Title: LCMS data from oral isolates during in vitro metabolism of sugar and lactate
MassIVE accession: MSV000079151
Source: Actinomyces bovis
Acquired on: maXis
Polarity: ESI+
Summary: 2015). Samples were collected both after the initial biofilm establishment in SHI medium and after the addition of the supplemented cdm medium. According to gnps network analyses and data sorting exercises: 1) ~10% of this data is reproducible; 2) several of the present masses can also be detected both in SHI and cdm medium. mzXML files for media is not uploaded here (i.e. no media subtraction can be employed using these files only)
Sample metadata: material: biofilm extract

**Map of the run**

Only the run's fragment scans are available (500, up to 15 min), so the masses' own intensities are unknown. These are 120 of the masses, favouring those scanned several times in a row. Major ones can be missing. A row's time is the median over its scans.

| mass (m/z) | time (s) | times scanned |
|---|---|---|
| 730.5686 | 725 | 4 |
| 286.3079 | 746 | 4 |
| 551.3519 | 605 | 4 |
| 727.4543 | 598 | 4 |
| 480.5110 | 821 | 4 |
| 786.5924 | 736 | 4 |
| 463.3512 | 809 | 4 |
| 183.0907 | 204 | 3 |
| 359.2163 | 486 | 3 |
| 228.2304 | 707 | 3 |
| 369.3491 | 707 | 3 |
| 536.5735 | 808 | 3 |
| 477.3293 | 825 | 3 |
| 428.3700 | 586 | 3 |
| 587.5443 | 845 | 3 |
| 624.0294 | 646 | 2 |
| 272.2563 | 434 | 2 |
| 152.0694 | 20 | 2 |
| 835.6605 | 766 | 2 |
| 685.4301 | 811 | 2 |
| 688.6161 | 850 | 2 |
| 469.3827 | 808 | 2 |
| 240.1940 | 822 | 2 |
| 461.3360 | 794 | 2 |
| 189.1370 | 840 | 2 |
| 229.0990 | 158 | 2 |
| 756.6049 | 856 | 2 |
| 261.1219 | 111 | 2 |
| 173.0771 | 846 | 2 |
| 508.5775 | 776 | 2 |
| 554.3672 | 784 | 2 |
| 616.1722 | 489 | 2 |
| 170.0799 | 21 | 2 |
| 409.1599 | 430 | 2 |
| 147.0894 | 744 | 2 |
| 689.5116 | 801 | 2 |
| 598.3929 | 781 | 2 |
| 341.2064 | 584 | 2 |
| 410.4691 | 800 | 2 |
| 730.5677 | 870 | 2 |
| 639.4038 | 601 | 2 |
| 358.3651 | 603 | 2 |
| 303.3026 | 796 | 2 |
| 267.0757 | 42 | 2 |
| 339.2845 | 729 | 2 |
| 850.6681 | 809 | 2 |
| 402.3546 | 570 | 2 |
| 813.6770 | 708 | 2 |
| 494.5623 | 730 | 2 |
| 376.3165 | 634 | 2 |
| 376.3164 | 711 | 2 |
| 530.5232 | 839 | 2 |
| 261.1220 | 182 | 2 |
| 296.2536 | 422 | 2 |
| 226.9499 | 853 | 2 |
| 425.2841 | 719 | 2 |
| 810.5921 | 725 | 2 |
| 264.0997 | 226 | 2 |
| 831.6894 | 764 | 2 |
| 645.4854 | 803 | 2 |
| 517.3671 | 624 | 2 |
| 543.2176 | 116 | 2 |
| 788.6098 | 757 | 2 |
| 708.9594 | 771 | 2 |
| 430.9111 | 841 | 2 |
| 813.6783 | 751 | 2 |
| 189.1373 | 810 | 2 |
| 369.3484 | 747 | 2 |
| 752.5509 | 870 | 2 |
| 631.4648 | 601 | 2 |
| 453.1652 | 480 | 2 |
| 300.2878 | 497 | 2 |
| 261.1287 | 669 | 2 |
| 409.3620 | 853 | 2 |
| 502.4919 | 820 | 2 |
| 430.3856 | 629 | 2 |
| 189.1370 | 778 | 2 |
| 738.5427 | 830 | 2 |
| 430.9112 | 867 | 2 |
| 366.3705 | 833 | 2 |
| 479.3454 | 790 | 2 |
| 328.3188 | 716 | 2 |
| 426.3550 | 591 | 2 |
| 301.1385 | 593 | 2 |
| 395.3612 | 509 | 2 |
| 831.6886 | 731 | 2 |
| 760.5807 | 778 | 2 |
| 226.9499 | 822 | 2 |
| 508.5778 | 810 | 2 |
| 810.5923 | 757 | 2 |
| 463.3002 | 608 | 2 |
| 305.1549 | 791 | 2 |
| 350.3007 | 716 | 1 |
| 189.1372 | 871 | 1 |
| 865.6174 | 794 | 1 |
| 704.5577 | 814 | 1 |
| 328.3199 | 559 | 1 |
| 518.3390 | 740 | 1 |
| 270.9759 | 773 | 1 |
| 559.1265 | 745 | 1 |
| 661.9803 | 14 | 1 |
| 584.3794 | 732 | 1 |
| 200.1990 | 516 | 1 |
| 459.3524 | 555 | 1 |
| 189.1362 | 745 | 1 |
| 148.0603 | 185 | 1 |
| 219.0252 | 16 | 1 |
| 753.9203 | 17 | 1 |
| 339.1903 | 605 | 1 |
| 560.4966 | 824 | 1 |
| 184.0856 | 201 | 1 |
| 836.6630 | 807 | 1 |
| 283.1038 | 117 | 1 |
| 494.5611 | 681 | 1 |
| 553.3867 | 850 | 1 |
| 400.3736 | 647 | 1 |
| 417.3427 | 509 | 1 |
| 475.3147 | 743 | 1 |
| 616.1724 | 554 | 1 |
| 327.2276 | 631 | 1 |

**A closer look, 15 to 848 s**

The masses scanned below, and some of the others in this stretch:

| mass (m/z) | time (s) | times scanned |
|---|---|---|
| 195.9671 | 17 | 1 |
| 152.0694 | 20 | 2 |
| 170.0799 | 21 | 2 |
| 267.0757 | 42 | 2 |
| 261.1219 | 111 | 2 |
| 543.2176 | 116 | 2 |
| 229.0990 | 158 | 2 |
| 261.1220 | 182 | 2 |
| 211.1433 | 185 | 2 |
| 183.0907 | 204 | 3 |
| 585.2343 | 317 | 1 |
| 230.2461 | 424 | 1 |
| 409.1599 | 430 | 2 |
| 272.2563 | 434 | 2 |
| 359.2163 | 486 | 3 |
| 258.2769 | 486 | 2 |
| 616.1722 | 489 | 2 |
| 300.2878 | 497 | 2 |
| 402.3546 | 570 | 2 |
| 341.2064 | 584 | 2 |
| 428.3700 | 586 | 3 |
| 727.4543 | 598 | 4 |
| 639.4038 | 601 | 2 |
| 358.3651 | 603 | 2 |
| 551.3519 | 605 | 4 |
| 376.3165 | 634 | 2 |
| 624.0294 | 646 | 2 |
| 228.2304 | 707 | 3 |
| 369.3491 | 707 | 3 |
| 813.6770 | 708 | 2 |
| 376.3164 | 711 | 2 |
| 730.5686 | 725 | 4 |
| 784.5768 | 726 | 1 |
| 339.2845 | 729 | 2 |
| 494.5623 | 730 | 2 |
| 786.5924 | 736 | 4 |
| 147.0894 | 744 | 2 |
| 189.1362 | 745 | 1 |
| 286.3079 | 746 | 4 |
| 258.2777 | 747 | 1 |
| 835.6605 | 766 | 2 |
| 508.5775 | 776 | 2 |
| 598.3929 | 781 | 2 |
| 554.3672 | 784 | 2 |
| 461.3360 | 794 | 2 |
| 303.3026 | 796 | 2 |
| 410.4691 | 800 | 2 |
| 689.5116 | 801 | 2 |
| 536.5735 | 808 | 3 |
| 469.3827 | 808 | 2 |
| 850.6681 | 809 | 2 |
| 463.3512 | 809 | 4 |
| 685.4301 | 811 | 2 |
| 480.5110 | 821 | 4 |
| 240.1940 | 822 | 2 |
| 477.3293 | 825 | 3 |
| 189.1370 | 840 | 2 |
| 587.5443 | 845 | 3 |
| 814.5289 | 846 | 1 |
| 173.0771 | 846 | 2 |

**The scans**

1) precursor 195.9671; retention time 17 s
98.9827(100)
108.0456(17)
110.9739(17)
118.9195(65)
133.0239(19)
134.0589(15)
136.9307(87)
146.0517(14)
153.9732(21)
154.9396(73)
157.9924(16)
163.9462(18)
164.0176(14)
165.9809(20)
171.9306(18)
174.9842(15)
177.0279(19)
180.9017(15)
Likely inorganic or metal-containing ion. This scan alone may not settle the call. Estimated probability 0.71.

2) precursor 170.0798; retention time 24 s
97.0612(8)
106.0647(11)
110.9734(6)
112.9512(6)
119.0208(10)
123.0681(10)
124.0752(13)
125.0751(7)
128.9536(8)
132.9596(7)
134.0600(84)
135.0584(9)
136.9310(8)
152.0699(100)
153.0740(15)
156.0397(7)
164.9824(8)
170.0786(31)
[M+H]+ of C8H11NO3; best candidate, uncertain: pyridoxine, Cc1ncc(CO)c(CO)c1O. This scan alone may not settle the call. Estimated probability 0.66.
Structure candidates for C8H11NO3 [M+H]+, most likely first:
pyridoxine, Cc1ncc(CO)c(CO)c1O: 66%
5,6-bis(hydroxymethyl)-2-methylpyridin-3-ol, Cc1nc(CO)c(CO)cc1O: 6%
3,5-bis(hydroxymethyl)-6-methyl-1H-pyridin-2-one, Cc1[nH]c(=O)c(CO)cc1CO: 5%
none of these: 23%
Annotated peaks:
106.0647 = C7H8N+
124.0752 = C7H10NO+
134.0600 = C8H8NO+
152.0699 = C8H10NO2+

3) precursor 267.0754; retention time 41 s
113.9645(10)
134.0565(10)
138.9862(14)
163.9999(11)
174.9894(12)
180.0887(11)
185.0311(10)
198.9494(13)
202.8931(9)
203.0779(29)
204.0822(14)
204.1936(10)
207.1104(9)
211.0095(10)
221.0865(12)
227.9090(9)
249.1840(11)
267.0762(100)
Best ion formula, uncertain: C10H16N2NaO3S+. This scan alone may not settle the call.

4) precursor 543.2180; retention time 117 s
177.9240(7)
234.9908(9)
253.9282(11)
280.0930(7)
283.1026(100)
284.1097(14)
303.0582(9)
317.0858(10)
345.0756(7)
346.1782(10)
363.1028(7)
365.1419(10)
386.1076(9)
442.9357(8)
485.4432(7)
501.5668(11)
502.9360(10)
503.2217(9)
Ion formula C28H32N4NaO6+; adduct and structure open. This scan alone may not settle the call. Estimated probability 0.94.
Annotated peaks:
386.1076 = C20H17N3NaO4+

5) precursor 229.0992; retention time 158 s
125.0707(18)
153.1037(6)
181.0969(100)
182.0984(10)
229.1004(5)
[M+H]+ of C10H16N2O2S; a weak lead is cyclo(methionylpropyl), CSCCC1NC(=O)C2CCCN2C1=O or something close to it. This scan alone may not settle the call. Estimated probability 0.54.
Annotated peaks:
125.0707 = C6H9N2O+
153.1037 = C8H13N2O+
181.0969 = C9H13N2O2+
229.1004 = C10H17N2O2S+ (precursor)

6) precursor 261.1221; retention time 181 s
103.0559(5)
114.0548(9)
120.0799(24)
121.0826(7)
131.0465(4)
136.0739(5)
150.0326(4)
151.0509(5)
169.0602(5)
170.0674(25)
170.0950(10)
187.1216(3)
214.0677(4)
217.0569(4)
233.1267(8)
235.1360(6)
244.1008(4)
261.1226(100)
Best ion formula, uncertain: C14H17N2O3+. Estimated probability 0.61.
Structure candidates for C14H16N2O3 [M+H]+, most likely first:
cyclo(Phe-4-Hyp), O=C1C(Cc2ccccc2)N=C(O)C2CC(O)CN12: 20%
cyclo(-L-Phe-D-6-Hyp), O=C1C(Cc2ccccc2)N=C(O)C2(O)CCCN12: 3%
none of these: 77%
Annotated peaks:
103.0559 = C8H7+
114.0548 = C5H8NO2+
120.0799 = C8H10N+
131.0465 = C4H7N2O3+
136.0739 = C8H10NO+
151.0509 = C7H7N2O2+
169.0602 = C7H9N2O3+
170.0950 = C12H12N+
187.1216 = C12H15N2+
233.1267 = C13H17N2O2+
261.1226 = C14H17N2O3+ (precursor)

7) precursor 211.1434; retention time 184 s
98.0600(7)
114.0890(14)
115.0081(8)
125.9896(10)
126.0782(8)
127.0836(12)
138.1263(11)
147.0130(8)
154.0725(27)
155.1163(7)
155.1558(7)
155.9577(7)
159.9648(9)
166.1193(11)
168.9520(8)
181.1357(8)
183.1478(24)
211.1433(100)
[M+H]+ of C11H18N2O2; a weak lead is Cyclo(proline-leucine), CC(C)CC1NC(=O)C2CCCN2C1=O or something close to it.

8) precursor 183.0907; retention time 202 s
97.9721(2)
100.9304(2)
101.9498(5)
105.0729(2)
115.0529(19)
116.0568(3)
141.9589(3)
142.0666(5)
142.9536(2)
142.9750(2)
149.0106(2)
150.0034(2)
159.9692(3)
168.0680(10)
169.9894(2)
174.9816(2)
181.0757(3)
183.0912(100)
Best ion formula, uncertain: C12H11N2+.

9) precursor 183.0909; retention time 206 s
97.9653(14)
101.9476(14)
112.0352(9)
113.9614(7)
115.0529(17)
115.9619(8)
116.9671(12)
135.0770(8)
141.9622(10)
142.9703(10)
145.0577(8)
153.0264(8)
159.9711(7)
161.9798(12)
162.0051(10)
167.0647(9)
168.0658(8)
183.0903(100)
Ion formula C12H11N2+; adduct and structure open. This scan alone may not settle the call.

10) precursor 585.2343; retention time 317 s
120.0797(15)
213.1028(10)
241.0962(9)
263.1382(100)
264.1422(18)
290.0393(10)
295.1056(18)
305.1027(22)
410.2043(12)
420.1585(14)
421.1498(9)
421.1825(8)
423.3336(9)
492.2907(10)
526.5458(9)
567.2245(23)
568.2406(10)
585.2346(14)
Neutral losses: H2O to 567.2245. Candidate ion formulas, none certain: C30H34N4NaO7+ 0.10; C32H33N4O7+ 0.09.

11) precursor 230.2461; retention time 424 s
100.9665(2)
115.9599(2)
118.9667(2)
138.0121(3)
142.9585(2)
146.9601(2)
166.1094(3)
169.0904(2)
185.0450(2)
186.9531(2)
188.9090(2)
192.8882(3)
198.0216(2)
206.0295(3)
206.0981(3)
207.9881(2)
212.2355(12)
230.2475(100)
Neutral losses: H2O to 212.2355. Candidate ion formulas, none certain: C14H32NO+ 0.08.

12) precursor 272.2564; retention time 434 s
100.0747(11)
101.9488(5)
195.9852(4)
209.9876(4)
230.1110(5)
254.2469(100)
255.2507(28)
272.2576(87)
Likely formula C16H33NO2 ([M+H]+, ion C16H34NO2+). This scan alone may not settle the call. Estimated probability 0.89.
Annotated peaks:
100.0747 = C5H10NO+
254.2469 = C16H32NO+
272.2576 = C16H34NO2+ (precursor)

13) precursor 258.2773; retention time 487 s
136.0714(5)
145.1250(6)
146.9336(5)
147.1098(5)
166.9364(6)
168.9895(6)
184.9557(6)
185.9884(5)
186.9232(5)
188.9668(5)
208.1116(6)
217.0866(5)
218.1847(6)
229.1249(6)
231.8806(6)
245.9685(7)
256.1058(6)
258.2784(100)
Best ion formula, uncertain: C16H36NO+. This scan alone may not settle the call.

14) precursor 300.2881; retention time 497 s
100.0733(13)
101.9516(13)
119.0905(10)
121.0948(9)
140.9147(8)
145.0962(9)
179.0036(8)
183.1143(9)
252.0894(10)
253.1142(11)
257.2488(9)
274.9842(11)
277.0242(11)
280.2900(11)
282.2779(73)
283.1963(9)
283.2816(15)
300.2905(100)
Best ion formula, uncertain: C18H38NO2+.

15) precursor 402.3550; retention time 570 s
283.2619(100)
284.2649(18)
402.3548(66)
[M]+ of C23H48NO4; a weak lead is 2-hexadecanoyloxyethyl-bis(2-hydroxyethyl)-methylazanium, CCCCCCCCCCCCCCCC(=O)OCC[N+](C)(CCO)CCO or something close to it. This scan alone may not settle the call. Estimated probability 0.64.
Annotated peaks:
283.2619 = C18H35O2+
402.3548 = C23H48NO4+ (precursor)

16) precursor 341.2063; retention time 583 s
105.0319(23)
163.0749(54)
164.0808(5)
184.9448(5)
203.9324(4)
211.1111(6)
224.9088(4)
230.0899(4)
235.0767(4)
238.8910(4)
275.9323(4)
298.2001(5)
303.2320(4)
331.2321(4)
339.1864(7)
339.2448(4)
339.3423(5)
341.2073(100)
Best ion formula, uncertain: C20H30NaO3+. This ion alone may not settle the call. Estimated probability 0.50.
Annotated peaks:
163.0749 = C10H11O2+
211.1111 = C13H16NaO+
341.2073 = C20H30NaO3+ (precursor)

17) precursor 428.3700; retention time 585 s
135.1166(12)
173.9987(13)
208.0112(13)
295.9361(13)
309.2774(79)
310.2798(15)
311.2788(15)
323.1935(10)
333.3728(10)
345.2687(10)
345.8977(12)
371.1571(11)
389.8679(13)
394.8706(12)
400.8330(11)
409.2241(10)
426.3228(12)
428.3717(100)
Best ion formula, uncertain: C25H50NO4+. This scan alone may not settle the call.

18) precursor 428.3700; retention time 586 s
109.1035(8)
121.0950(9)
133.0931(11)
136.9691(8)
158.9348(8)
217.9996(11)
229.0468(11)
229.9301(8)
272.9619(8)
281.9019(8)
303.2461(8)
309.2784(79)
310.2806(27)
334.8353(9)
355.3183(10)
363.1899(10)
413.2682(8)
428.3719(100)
Best ion formula, uncertain: C25H50NO4+. This scan alone may not settle the call.

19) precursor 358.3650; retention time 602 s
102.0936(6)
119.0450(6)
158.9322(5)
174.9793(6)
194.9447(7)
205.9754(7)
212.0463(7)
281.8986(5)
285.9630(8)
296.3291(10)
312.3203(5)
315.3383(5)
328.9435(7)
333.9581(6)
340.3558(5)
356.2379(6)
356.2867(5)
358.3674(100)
Best ion formula, uncertain: C22H48NO2+. This scan alone may not settle the call.

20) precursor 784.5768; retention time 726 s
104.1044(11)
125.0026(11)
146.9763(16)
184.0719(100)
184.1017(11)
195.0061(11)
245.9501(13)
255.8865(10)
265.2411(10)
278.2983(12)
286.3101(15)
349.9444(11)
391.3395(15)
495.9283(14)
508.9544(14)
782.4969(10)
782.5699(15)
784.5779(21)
Best ion formula, uncertain: C42H84NNaO8P+. This ion alone may not settle the call. Estimated probability 0.83.
Annotated peaks:
286.3101 = C18H40NO+
784.5779 = C42H84NNaO8P+ (precursor)

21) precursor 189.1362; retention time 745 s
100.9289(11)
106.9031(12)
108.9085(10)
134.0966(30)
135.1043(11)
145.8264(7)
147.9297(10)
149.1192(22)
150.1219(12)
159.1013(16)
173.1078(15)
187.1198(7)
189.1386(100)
Neutral losses: 3 H2O to 135.1043.

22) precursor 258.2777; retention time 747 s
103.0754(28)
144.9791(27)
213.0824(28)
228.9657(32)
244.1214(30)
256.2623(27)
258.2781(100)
Best ion formula, uncertain: C16H36NO+. This scan alone may not settle the call.

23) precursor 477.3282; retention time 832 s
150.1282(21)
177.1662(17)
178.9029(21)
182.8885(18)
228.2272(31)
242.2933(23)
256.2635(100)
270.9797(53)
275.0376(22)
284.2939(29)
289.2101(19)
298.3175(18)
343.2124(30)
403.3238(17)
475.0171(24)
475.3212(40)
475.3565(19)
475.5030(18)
Neutral losses: C2H2O3 to 403.3238. By mass alone: 150.1282 C10H16N+.

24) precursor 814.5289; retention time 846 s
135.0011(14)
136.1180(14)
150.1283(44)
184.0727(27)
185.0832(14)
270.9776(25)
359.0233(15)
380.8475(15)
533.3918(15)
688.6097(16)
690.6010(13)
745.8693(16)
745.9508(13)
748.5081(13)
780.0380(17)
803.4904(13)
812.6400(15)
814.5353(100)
By mass alone: 150.1283 C10H16N+.

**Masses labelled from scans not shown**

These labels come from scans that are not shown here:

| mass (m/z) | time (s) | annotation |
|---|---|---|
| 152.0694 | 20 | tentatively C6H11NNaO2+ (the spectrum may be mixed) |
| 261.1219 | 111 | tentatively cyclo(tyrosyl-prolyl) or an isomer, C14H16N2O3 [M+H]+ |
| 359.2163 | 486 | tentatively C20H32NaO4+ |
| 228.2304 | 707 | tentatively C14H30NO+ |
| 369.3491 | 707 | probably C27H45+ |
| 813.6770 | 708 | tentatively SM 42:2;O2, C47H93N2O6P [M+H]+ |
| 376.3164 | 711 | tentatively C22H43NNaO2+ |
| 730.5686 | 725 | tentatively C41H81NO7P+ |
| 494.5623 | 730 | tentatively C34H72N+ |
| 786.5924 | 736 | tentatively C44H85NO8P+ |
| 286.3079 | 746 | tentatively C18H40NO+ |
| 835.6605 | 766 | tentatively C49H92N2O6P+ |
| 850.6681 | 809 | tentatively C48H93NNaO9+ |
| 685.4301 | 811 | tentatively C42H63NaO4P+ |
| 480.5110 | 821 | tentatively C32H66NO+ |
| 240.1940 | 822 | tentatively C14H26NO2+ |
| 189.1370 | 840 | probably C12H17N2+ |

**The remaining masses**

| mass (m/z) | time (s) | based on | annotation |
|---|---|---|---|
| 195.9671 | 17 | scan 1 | probably an inorganic or metal-containing ion |
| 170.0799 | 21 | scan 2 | tentatively pyridoxine, C8H11NO3 [M+H]+ |
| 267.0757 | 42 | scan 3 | tentatively C10H16N2NaO3S+ |
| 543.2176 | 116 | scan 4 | probably C28H32N4NaO6+ |
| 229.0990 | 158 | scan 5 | tentatively cyclo(methionylpropyl) or an isomer, C10H16N2O2S [M+H]+ |
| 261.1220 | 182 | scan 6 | tentatively C14H17N2O3+ |
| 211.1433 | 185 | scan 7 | tentatively Cyclo(proline-leucine) or an isomer, C11H18N2O2 [M+H]+ |
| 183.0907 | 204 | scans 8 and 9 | tentatively C12H11N2+ |
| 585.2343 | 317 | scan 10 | no label |
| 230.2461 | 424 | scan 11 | no label |
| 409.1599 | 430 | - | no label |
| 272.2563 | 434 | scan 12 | probably C16H33NO2 [M+H]+ |
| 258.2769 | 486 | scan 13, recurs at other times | tentatively C16H36NO+ (perhaps background, or a peak's tail) |
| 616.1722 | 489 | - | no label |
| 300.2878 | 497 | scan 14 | tentatively C18H38NO2+ |
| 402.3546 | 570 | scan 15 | tentatively 2-hexadecanoyloxyethyl-bis(2-hydroxyethyl)-methylazanium or an isomer, C23H48NO4 [M]+, usually a lab contaminant |
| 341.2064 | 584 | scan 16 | tentatively C20H30NaO3+ |
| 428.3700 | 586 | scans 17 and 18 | tentatively C25H50NO4+ |
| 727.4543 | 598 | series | likely an ethoxylated polymer, in a series 44.026 Da apart in neutral mass |
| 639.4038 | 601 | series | likely an ethoxylated polymer, in a series 44.026 Da apart in neutral mass |
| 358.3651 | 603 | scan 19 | tentatively C22H48NO2+ |
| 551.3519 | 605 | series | likely an ethoxylated polymer, in a series 44.026 Da apart in neutral mass |
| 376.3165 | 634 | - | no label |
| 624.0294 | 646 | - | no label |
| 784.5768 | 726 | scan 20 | tentatively C42H84NNaO8P+ |
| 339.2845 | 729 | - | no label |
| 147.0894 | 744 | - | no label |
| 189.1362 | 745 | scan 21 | no label |
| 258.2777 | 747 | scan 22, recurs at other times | tentatively C16H36NO+ (perhaps background, or a peak's tail) |
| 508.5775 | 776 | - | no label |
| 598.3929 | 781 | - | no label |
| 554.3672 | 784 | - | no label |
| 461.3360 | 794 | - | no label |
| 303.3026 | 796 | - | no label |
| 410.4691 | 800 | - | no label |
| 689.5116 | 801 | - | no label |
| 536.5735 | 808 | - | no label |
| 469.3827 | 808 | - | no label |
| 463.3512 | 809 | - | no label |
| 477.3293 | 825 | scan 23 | no label |
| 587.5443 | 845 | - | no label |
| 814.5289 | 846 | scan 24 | no label |
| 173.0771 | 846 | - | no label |